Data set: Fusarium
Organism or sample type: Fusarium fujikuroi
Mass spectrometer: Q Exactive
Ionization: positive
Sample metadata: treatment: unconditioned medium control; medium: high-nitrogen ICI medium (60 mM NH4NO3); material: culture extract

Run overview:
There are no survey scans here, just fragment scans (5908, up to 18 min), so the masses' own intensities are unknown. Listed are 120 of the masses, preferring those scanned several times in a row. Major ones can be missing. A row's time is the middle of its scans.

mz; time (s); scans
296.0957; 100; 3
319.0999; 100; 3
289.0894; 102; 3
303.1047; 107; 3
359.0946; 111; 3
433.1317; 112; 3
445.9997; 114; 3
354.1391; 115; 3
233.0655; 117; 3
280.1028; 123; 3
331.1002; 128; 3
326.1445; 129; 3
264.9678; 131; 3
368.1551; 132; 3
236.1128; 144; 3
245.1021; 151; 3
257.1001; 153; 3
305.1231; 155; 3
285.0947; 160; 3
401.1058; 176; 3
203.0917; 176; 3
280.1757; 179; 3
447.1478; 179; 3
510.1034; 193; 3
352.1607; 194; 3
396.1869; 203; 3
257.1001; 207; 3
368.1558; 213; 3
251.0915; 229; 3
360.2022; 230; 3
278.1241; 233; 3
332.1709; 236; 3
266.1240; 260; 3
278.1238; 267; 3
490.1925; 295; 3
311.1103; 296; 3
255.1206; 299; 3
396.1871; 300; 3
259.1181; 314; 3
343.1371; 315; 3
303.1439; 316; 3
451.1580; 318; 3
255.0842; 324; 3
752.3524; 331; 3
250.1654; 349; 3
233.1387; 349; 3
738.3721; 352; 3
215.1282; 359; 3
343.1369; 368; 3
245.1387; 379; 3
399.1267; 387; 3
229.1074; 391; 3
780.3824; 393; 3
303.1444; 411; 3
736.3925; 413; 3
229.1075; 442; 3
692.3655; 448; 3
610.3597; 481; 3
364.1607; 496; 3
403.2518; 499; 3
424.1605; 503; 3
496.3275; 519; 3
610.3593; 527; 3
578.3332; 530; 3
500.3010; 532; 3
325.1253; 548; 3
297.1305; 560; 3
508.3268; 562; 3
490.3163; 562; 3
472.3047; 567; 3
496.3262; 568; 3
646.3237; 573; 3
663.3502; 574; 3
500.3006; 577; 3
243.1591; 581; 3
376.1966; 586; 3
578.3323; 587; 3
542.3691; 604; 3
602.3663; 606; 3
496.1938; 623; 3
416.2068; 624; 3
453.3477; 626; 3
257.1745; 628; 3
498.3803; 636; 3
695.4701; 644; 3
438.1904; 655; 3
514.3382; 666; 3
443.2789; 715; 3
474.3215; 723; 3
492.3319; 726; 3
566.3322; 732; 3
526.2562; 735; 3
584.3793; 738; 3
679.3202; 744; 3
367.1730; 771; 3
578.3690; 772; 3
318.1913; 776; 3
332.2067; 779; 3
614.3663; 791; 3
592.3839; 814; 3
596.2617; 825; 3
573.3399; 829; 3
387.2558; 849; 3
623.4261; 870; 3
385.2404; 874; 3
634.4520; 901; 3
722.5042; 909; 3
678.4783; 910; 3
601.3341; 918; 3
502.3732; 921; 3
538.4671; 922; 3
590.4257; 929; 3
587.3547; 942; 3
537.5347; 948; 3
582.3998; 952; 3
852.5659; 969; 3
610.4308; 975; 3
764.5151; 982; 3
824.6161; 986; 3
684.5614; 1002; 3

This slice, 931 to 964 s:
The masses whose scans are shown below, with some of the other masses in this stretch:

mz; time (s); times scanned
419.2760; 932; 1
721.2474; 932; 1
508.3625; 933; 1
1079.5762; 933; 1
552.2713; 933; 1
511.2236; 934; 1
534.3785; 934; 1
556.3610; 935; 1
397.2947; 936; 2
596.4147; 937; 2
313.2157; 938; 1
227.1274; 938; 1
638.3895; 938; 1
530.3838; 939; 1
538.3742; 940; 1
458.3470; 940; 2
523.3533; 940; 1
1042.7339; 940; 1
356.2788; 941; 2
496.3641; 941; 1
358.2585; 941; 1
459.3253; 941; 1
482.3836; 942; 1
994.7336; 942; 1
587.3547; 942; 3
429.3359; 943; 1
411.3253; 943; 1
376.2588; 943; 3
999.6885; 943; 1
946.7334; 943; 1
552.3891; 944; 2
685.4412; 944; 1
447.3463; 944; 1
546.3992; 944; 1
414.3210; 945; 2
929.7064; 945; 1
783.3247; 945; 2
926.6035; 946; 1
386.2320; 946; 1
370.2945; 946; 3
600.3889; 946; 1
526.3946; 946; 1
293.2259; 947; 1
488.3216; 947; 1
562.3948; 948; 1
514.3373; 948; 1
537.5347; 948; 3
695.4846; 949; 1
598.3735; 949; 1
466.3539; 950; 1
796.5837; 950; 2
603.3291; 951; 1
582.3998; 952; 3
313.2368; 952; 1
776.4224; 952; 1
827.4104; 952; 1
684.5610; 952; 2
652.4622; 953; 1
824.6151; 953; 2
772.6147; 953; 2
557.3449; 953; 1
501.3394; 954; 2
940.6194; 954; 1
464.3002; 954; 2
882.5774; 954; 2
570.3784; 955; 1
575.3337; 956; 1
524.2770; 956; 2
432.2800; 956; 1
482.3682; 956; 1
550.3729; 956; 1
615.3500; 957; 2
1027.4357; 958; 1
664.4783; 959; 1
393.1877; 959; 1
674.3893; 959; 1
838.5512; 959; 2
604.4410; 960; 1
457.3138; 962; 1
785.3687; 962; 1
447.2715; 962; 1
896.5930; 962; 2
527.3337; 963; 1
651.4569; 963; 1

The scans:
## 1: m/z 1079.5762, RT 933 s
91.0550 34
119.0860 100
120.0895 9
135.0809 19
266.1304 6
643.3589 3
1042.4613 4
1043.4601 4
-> By mass alone: 119.0860 C9H11+, 91.0550 C7H7+. Commonly read as 91.0550 (benzyl or tropylium), though other structures fit. Formula: undetermined. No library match.

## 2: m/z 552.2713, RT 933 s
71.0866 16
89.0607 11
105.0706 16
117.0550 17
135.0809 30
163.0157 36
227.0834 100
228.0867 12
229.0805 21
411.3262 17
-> By mass alone: 117.0550 C5H9O3+, 105.0706 C8H9+, 89.0607 C4H9O2+, 71.0866 C5H11+. Formula: undetermined. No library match.

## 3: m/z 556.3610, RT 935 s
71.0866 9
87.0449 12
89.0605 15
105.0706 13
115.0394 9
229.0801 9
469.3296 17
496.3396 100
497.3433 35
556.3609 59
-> C31H51NNaO6+; most likely C31H51NO6 as [M+Na]+. No structure assigned. Estimated probability 0.90. Class: Steroids and steroid derivatives. Another ion of the same compound would help confirm this.

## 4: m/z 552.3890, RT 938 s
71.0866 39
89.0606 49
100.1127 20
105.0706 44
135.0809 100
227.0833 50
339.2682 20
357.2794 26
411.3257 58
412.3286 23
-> Ion formula probably C31H54NO7+. This scan alone may not settle the call. Estimated probability 0.81.

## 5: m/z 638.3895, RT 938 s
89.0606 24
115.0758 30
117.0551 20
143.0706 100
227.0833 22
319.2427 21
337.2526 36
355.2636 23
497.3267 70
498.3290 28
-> By mass alone: 117.0551 C5H9O3+, 89.0606 C4H9O2+. Commonly read as 89.0606 (polyethylene glycol unit), though other structures fit. Candidate ion formulas, none certain: C34H56NO10+ 0.56. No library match.

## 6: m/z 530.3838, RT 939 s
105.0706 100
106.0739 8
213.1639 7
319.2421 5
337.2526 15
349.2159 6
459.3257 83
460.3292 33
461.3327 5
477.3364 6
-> C32H52NO5+; most likely C32H48O5 as [M+NH4]+. No structure assigned. Estimated probability 0.97. Class: Steroids and steroid derivatives.
Candidates for C32H48O5 [M+NH4]+, with the chance of each:
  Cc1ccc(COC(=O)CCC(C)C2CCC3C4C(O)CC5CC(O)CCC5(C)C4CC(O)C23C)cc1 17%
  CC(CCC(=O)OCCc1ccccc1)C1CCC2C3C(O)CC4CC(O)CCC4(C)C3CC(O)C12C (in silico) 9%
  something else 74%

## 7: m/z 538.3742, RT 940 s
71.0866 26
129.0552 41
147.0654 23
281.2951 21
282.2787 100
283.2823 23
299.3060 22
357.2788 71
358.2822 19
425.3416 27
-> Ion formula probably C30H52NO7+. Estimated probability 0.72.

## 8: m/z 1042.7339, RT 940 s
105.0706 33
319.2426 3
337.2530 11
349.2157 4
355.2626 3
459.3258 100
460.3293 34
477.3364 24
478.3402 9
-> Appears at about the same time as scan 6, and together they fit one molecule, C32H48O5, as [M+NH4]+ there and [2M+NH4]+ here. That would make the ion C64H100NO10+.

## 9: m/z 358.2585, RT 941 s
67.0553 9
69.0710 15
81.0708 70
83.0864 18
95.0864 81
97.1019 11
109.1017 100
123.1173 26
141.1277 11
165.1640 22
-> C19H36NO5+; most likely C19H32O5 as [M+NH4]+. No structure assigned. Estimated probability 0.92.

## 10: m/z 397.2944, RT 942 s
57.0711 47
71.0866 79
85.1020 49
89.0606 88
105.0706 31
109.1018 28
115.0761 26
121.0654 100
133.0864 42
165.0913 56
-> C23H41O5+; most likely C23H40O5 as [M+H]+. No structure assigned. Estimated probability 0.98.
Candidates for C23H40O5 [M+H]+, with the chance of each:
  nonoxynol 4, CCCCCCCCCc1ccc(OCCOCCOCCOCCO)cc1 47%
  CCCCCCC(C)(C)c1ccc(OCCOCCOCCOCCO)cc1 5%
  something else 48%

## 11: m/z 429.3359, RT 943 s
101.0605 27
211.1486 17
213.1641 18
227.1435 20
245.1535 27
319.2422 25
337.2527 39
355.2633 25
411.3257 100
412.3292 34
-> Losses from the precursor: H2O to 411.3257. C28H45O3+; most likely C28H48O5 as [M+H-2H2O]+. No structure assigned. Estimated probability 0.82. Class: Steroids and steroid derivatives.
Candidates for C28H48O5 [M+H-2H2O]+, with the chance of each:
  CC(CCC(=O)OC(C)(C)C)C1CCC2C3C(O)CC4CC(O)CCC4(C)C3CC(O)C12C 18%
  CC(C)COC(=O)CCC(C)C1CCC2C3C(O)CC4CC(O)CCC4(C)C3CC(O)C12C 8%
  something else 74%

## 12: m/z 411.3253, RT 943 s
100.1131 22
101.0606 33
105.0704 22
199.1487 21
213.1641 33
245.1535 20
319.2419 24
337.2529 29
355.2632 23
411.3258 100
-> Ion formula C28H43O2+; adduct and structure open. Another ion of the same compound would help confirm this. Estimated probability 0.96.

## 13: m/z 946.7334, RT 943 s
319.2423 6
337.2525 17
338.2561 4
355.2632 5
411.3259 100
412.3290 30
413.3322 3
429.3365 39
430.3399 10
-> Elutes with scan 11, and the two masses fit one molecule, C28H48O5, as [M+H-2H2O]+ there and [2M+NH4]+ here. Tentatively CC(CCC(=O)OC(C)(C)C)C1CCC2C3C(O)CC4CC(O)CCC4(C)C3CC(O)C12C or a related isomer (C28H48O5, [2M+NH4]+). Estimated probability 0.50. Class: Steroids and steroid derivatives. Another ion of the same compound would help confirm this.

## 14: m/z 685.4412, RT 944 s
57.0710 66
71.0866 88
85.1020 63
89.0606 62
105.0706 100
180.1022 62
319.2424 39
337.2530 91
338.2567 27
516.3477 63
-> By mass alone: 105.0706 C8H9+, 89.0606 C4H9O2+, 85.1020 C6H13+, 71.0866 C5H11+. Commonly read as 89.0606 (polyethylene glycol unit), though other structures fit. Formula: undetermined. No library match.

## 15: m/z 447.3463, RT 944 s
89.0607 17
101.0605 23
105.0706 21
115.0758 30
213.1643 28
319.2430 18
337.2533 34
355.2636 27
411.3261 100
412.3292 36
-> Elutes with scan 13, and together they fit one molecule, C28H48O5, as [2M+NH4]+ there and [M+H-H2O]+ here. Losses from the precursor: 2 H2O to 411.3261. Tentatively CC(CCC(=O)OC(C)(C)C)C1CCC2C3C(O)CC4CC(O)CCC4(C)C3CC(O)C12C or a related isomer (C28H48O5, [M+H-H2O]+). Estimated probability 0.51. Class: Steroids and steroid derivatives.
Candidates for C28H48O5 [M+H-H2O]+, with the chance of each:
  CC(CCC(=O)OC(C)(C)C)C1CCC2C3C(O)CC4CC(O)CCC4(C)C3CC(O)C12C 29%
  CC(C)COC(=O)CCC(C)C1CCC2C3C(O)CC4CC(O)CCC4(C)C3CC(O)C12C 3%
  something else 68%

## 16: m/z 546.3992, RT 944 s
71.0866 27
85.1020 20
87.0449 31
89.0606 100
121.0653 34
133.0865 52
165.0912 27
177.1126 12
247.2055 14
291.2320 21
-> Ion formula C29H56NO8+; adduct and structure open. Estimated probability 1.00. Class: Benzene and substituted derivatives.

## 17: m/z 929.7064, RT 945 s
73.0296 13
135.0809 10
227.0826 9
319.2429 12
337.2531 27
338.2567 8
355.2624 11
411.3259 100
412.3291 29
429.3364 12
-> Comes out with scan 13, and together they fit one molecule, C28H48O5, as [2M+NH4]+ there and [2M+H]+ here. The ion is then C56H97O10+.
Candidates for C28H48O5 [2M+H]+, with the chance of each:
  CC(C)COC(=O)CCC(C)C1CCC2C3C(O)CC4CC(O)CCC4(C)C3CC(O)C12C 10%
  CC(CCC(=O)OC(C)(C)C)C1CCC2C3C(O)CC4CC(O)CCC4(C)C3CC(O)C12C 4%
  CCC(C)OC(=O)CCC(C)C1CCC2C3C(O)CC4CC(O)CCC4(C)C3CC(O)C12C 4%
  something else 82%

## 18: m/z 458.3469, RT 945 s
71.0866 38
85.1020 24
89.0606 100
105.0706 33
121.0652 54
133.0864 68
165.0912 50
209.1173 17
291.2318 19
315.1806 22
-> Ion formula C25H48NO6+; adduct and structure open. Estimated probability 1.00. Class: Benzene and substituted derivatives.

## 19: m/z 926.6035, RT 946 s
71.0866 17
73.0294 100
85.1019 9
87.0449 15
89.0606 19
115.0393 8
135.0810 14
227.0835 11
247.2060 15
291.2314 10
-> By mass alone: 89.0606 C4H9O2+, 87.0449 C4H7O2+, 85.1019 C6H13+, 73.0294 C3H5O2+, 71.0866 C5H11+. Commonly read as 89.0606 (polyethylene glycol unit), though other structures fit. Formula: undetermined. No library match.

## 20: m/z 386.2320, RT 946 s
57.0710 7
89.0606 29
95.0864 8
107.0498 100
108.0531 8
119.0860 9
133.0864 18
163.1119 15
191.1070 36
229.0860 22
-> C23H32NO4+; most likely C23H28O4 as [M+NH4]+. No structure assigned. Estimated probability 0.94. Class: Benzene and substituted derivatives.
Candidates for C23H28O4 [M+NH4]+, with the chance of each:
  CC(C)(C)c1cc(C=O)cc(Cc2cc(C=O)cc(C(C)(C)C)c2O)c1O 10%
  CC(C)(C)c1cc(Cc2cc(C=O)c(O)c(C(C)(C)C)c2)cc(C=O)c1O 5%
  something else 85%

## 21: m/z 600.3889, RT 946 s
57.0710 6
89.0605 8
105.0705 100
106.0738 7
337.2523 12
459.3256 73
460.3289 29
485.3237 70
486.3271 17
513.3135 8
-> By mass alone: 105.0705 C8H9+, 89.0605 C4H9O2+, 57.0710 C4H9+. Formula: undetermined. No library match.

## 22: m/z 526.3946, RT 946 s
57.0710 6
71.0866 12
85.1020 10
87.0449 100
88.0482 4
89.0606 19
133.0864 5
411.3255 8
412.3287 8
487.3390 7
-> C26H56NO9+; most likely C26H52O9 as [M+NH4]+. No structure assigned. Estimated probability 0.91.
Candidates for C26H52O9 [M+NH4]+, with the chance of each:
  CCCCCCCCCCOCCOCCOCCOCCOCCOCCOCCOC(C)=O 50%
  something else 50%

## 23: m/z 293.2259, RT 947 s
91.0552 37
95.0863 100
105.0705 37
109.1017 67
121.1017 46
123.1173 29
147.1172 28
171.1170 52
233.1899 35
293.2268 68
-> Ion formula probably C22H29+. Estimated probability 0.52.

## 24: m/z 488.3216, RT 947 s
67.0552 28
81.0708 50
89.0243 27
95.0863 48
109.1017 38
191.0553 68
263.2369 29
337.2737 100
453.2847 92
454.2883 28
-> Losses from the precursor: H2O + NH3 to 453.2847. Ion formula probably C25H46NO8+.

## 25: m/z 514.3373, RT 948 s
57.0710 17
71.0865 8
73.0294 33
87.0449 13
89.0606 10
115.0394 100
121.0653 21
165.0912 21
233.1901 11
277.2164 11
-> C27H48NO8+; most likely C27H44O8 as [M+NH4]+. No structure assigned. Estimated probability 0.98.

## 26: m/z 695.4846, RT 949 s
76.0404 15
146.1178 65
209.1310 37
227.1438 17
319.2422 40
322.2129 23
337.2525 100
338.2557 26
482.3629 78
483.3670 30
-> By mass alone: 76.0404 C2H6NO2+. Formula: undetermined. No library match.

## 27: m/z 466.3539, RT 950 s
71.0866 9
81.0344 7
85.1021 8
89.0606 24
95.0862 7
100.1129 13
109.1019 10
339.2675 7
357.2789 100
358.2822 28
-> C27H48NO5+; most likely C27H44O5 as [M+NH4]+. No structure assigned. Estimated probability 0.92. Class: Steroids and steroid derivatives.

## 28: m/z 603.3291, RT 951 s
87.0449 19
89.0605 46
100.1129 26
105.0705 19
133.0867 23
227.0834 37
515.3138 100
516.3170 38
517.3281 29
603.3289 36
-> By mass alone: 133.0867 C6H13O3+, 105.0705 C8H9+, 100.1129 C6H14N+, 89.0605 C4H9O2+, 87.0449 C4H7O2+. Commonly read as 133.0867 (polyethylene glycol unit), 89.0605 (polyethylene glycol unit), though other structures fit. Formula: undetermined. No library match.

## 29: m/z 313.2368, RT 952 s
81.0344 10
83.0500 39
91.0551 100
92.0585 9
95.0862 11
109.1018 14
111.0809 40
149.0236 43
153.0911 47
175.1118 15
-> C18H33O4+; most likely C18H32O4 as [M+H]+. No structure assigned. Estimated probability 0.81.

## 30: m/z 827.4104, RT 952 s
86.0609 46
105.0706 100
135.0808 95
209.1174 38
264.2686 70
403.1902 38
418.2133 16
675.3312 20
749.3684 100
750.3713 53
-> Losses from the precursor: C6H6 to 749.3684. By mass alone: 105.0706 C8H9+, 86.0609 C4H8NO+. Formula: undetermined. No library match.

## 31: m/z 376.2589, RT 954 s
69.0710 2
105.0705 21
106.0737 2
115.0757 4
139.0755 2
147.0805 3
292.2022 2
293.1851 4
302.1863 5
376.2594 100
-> Ion formula probably C21H34N3O3+. Estimated probability 0.82.

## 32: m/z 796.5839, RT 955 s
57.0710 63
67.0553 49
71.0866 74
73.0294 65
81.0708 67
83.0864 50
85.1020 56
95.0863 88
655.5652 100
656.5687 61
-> Fragments are those of a phosphatidylethanolamine. Mass fits PE 40:4, C45H82NO8P, as [M+H]+.

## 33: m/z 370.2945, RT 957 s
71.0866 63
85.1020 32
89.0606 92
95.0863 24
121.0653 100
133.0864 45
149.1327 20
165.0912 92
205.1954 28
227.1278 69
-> Ion formula C21H40NO4+; adduct and structure open. Estimated probability 1.00. Class: Phenol ethers.

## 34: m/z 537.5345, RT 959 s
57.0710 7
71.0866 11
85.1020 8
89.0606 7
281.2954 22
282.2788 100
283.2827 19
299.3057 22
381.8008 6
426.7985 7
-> Tentatively N-[2-(hexadecanoylamino)ethyl]hexadecanamide, CCCCCCCCCCCCCCCC(=O)NCCNC(=O)CCCCCCCCCCCCCCC or a related isomer (C34H68N2O2, [M+H]+). Estimated probability 0.62. Class: Fatty Acyls.

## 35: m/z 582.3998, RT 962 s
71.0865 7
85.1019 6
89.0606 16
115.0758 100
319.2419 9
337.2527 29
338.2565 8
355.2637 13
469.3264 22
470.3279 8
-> By mass alone: 89.0606 C4H9O2+, 85.1019 C6H13+, 71.0865 C5H11+. Commonly read as 89.0606 (polyethylene glycol unit), though other structures fit. Formula: undetermined. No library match.

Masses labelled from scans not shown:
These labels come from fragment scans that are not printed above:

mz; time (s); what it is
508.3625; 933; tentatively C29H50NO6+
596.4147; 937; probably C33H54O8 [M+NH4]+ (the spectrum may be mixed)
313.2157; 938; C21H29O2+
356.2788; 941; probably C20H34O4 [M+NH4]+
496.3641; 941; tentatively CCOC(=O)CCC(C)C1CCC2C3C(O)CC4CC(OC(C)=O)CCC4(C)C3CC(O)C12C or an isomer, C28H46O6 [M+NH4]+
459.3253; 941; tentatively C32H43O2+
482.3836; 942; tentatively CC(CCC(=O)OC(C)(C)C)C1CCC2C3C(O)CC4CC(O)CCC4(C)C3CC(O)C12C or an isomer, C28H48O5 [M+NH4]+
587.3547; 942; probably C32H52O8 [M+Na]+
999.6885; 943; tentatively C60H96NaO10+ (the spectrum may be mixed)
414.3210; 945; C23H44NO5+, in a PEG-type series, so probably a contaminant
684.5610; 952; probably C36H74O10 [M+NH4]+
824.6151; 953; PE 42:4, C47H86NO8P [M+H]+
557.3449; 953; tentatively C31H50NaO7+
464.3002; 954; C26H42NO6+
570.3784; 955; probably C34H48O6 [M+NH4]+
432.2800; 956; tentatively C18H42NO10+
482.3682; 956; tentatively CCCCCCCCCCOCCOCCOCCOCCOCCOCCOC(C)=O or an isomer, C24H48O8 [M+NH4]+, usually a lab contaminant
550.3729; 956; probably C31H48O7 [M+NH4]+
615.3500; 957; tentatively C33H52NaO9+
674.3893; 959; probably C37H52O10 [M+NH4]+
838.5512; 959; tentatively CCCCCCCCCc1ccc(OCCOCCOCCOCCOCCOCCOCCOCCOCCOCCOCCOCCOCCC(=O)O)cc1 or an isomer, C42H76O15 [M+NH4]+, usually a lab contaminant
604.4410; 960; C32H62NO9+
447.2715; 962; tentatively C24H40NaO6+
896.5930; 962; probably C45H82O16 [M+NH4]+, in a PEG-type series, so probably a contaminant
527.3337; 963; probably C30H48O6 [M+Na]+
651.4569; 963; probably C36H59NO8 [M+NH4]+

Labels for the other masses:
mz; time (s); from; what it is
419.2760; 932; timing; probably [M+Na]+ of the molecule that gives 397.2947 (C23H40O5)
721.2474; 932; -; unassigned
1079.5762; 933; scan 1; unassigned
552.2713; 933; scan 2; unassigned
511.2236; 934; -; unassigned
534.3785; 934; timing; probably [M+H]+ of the molecule that gives 556.3610 (C31H51NO6)
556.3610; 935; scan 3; probably C31H51NO6 [M+Na]+
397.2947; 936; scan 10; probably C23H40O5 [M+H]+
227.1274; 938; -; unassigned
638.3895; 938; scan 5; unassigned
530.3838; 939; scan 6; probably C32H48O5 [M+NH4]+
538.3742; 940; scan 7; tentatively C30H52NO7+
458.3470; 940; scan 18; C25H48NO6+, in a PEG-type series, so probably a contaminant
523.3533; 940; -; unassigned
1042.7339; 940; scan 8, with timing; probably [2M+NH4]+ of the molecule that gives 530.3838 (C32H48O5)
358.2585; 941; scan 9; probably C19H32O5 [M+NH4]+
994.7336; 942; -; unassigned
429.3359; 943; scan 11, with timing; probably [M+H-2H2O]+ of the molecule that gives 482.3836 (C28H48O5)
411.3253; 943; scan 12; probably C28H43O2+
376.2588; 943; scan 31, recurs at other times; tentatively C21H34N3O3+ (perhaps background, or a peak's tail)
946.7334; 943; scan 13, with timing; probably [2M+NH4]+ of the molecule that gives 482.3836 (C28H48O5)
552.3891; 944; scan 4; tentatively C31H54NO7+
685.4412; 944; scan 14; unassigned
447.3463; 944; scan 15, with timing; probably [M+H-H2O]+ of the molecule that gives 482.3836 (C28H48O5)
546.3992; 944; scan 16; C29H56NO8+
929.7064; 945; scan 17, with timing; probably [2M+H]+ of the molecule that gives 482.3836 (C28H48O5)
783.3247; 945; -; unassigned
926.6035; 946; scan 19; unassigned
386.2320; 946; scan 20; probably C23H28O4 [M+NH4]+
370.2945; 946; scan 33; C21H40NO4+, in a PEG-type series, so probably a contaminant
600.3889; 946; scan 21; unassigned
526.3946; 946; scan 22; probably C26H52O9 [M+NH4]+
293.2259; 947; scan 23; tentatively C22H29+
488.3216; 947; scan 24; tentatively C25H46NO8+
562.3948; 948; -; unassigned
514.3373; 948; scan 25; probably C27H44O8 [M+NH4]+
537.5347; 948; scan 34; tentatively N-[2-(hexadecanoylamino)ethyl]hexadecanamide or an isomer, C34H68N2O2 [M+H]+, usually a lab contaminant
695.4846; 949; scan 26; unassigned
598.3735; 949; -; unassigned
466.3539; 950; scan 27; probably C27H44O5 [M+NH4]+
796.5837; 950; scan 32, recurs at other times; PE 40:4, C45H82NO8P [M+H]+ (perhaps background, or a peak's tail)
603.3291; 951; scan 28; unassigned
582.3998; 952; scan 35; unassigned
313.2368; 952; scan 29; probably C18H32O4 [M+H]+
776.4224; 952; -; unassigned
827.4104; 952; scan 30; unassigned
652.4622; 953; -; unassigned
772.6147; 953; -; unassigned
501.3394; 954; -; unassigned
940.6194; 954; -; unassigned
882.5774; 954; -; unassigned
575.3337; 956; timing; probably [M+Na]+ of the molecule that gives 570.3784 (C34H48O6)
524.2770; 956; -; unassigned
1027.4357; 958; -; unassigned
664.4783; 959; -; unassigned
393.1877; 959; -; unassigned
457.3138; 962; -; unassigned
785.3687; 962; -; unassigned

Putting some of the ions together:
- At 935 s, 2 masses probably come from one molecule, C31H51NO6: 556.3610 [M+Na]+ and 534.3785 [M+H]+.
- At 936 s, 2 masses probably come from one molecule, C23H40O5: 397.2947 [M+H]+ and 419.2760 [M+Na]+.
- At 939 s, 2 masses probably come from one molecule, C32H48O5: 530.3838 [M+NH4]+ and 1042.7339 [2M+NH4]+.
- At 942 s, 5 masses probably come from one molecule, tentatively CC(CCC(=O)OC(C)(C)C)C1CCC2C3C(O)CC4CC(O)CCC4(C)C3CC(O)C12C or an isomer (C28H48O5): 482.3836 [M+NH4]+, 447.3463 [M+H-H2O]+, 429.3359 [M+H-2H2O]+, 929.7064 [2M+H]+ and 946.7334 [2M+NH4]+.
- At 955 s, 2 masses probably come from one molecule, C34H48O6: 570.3784 [M+NH4]+ and 575.3337 [M+Na]+.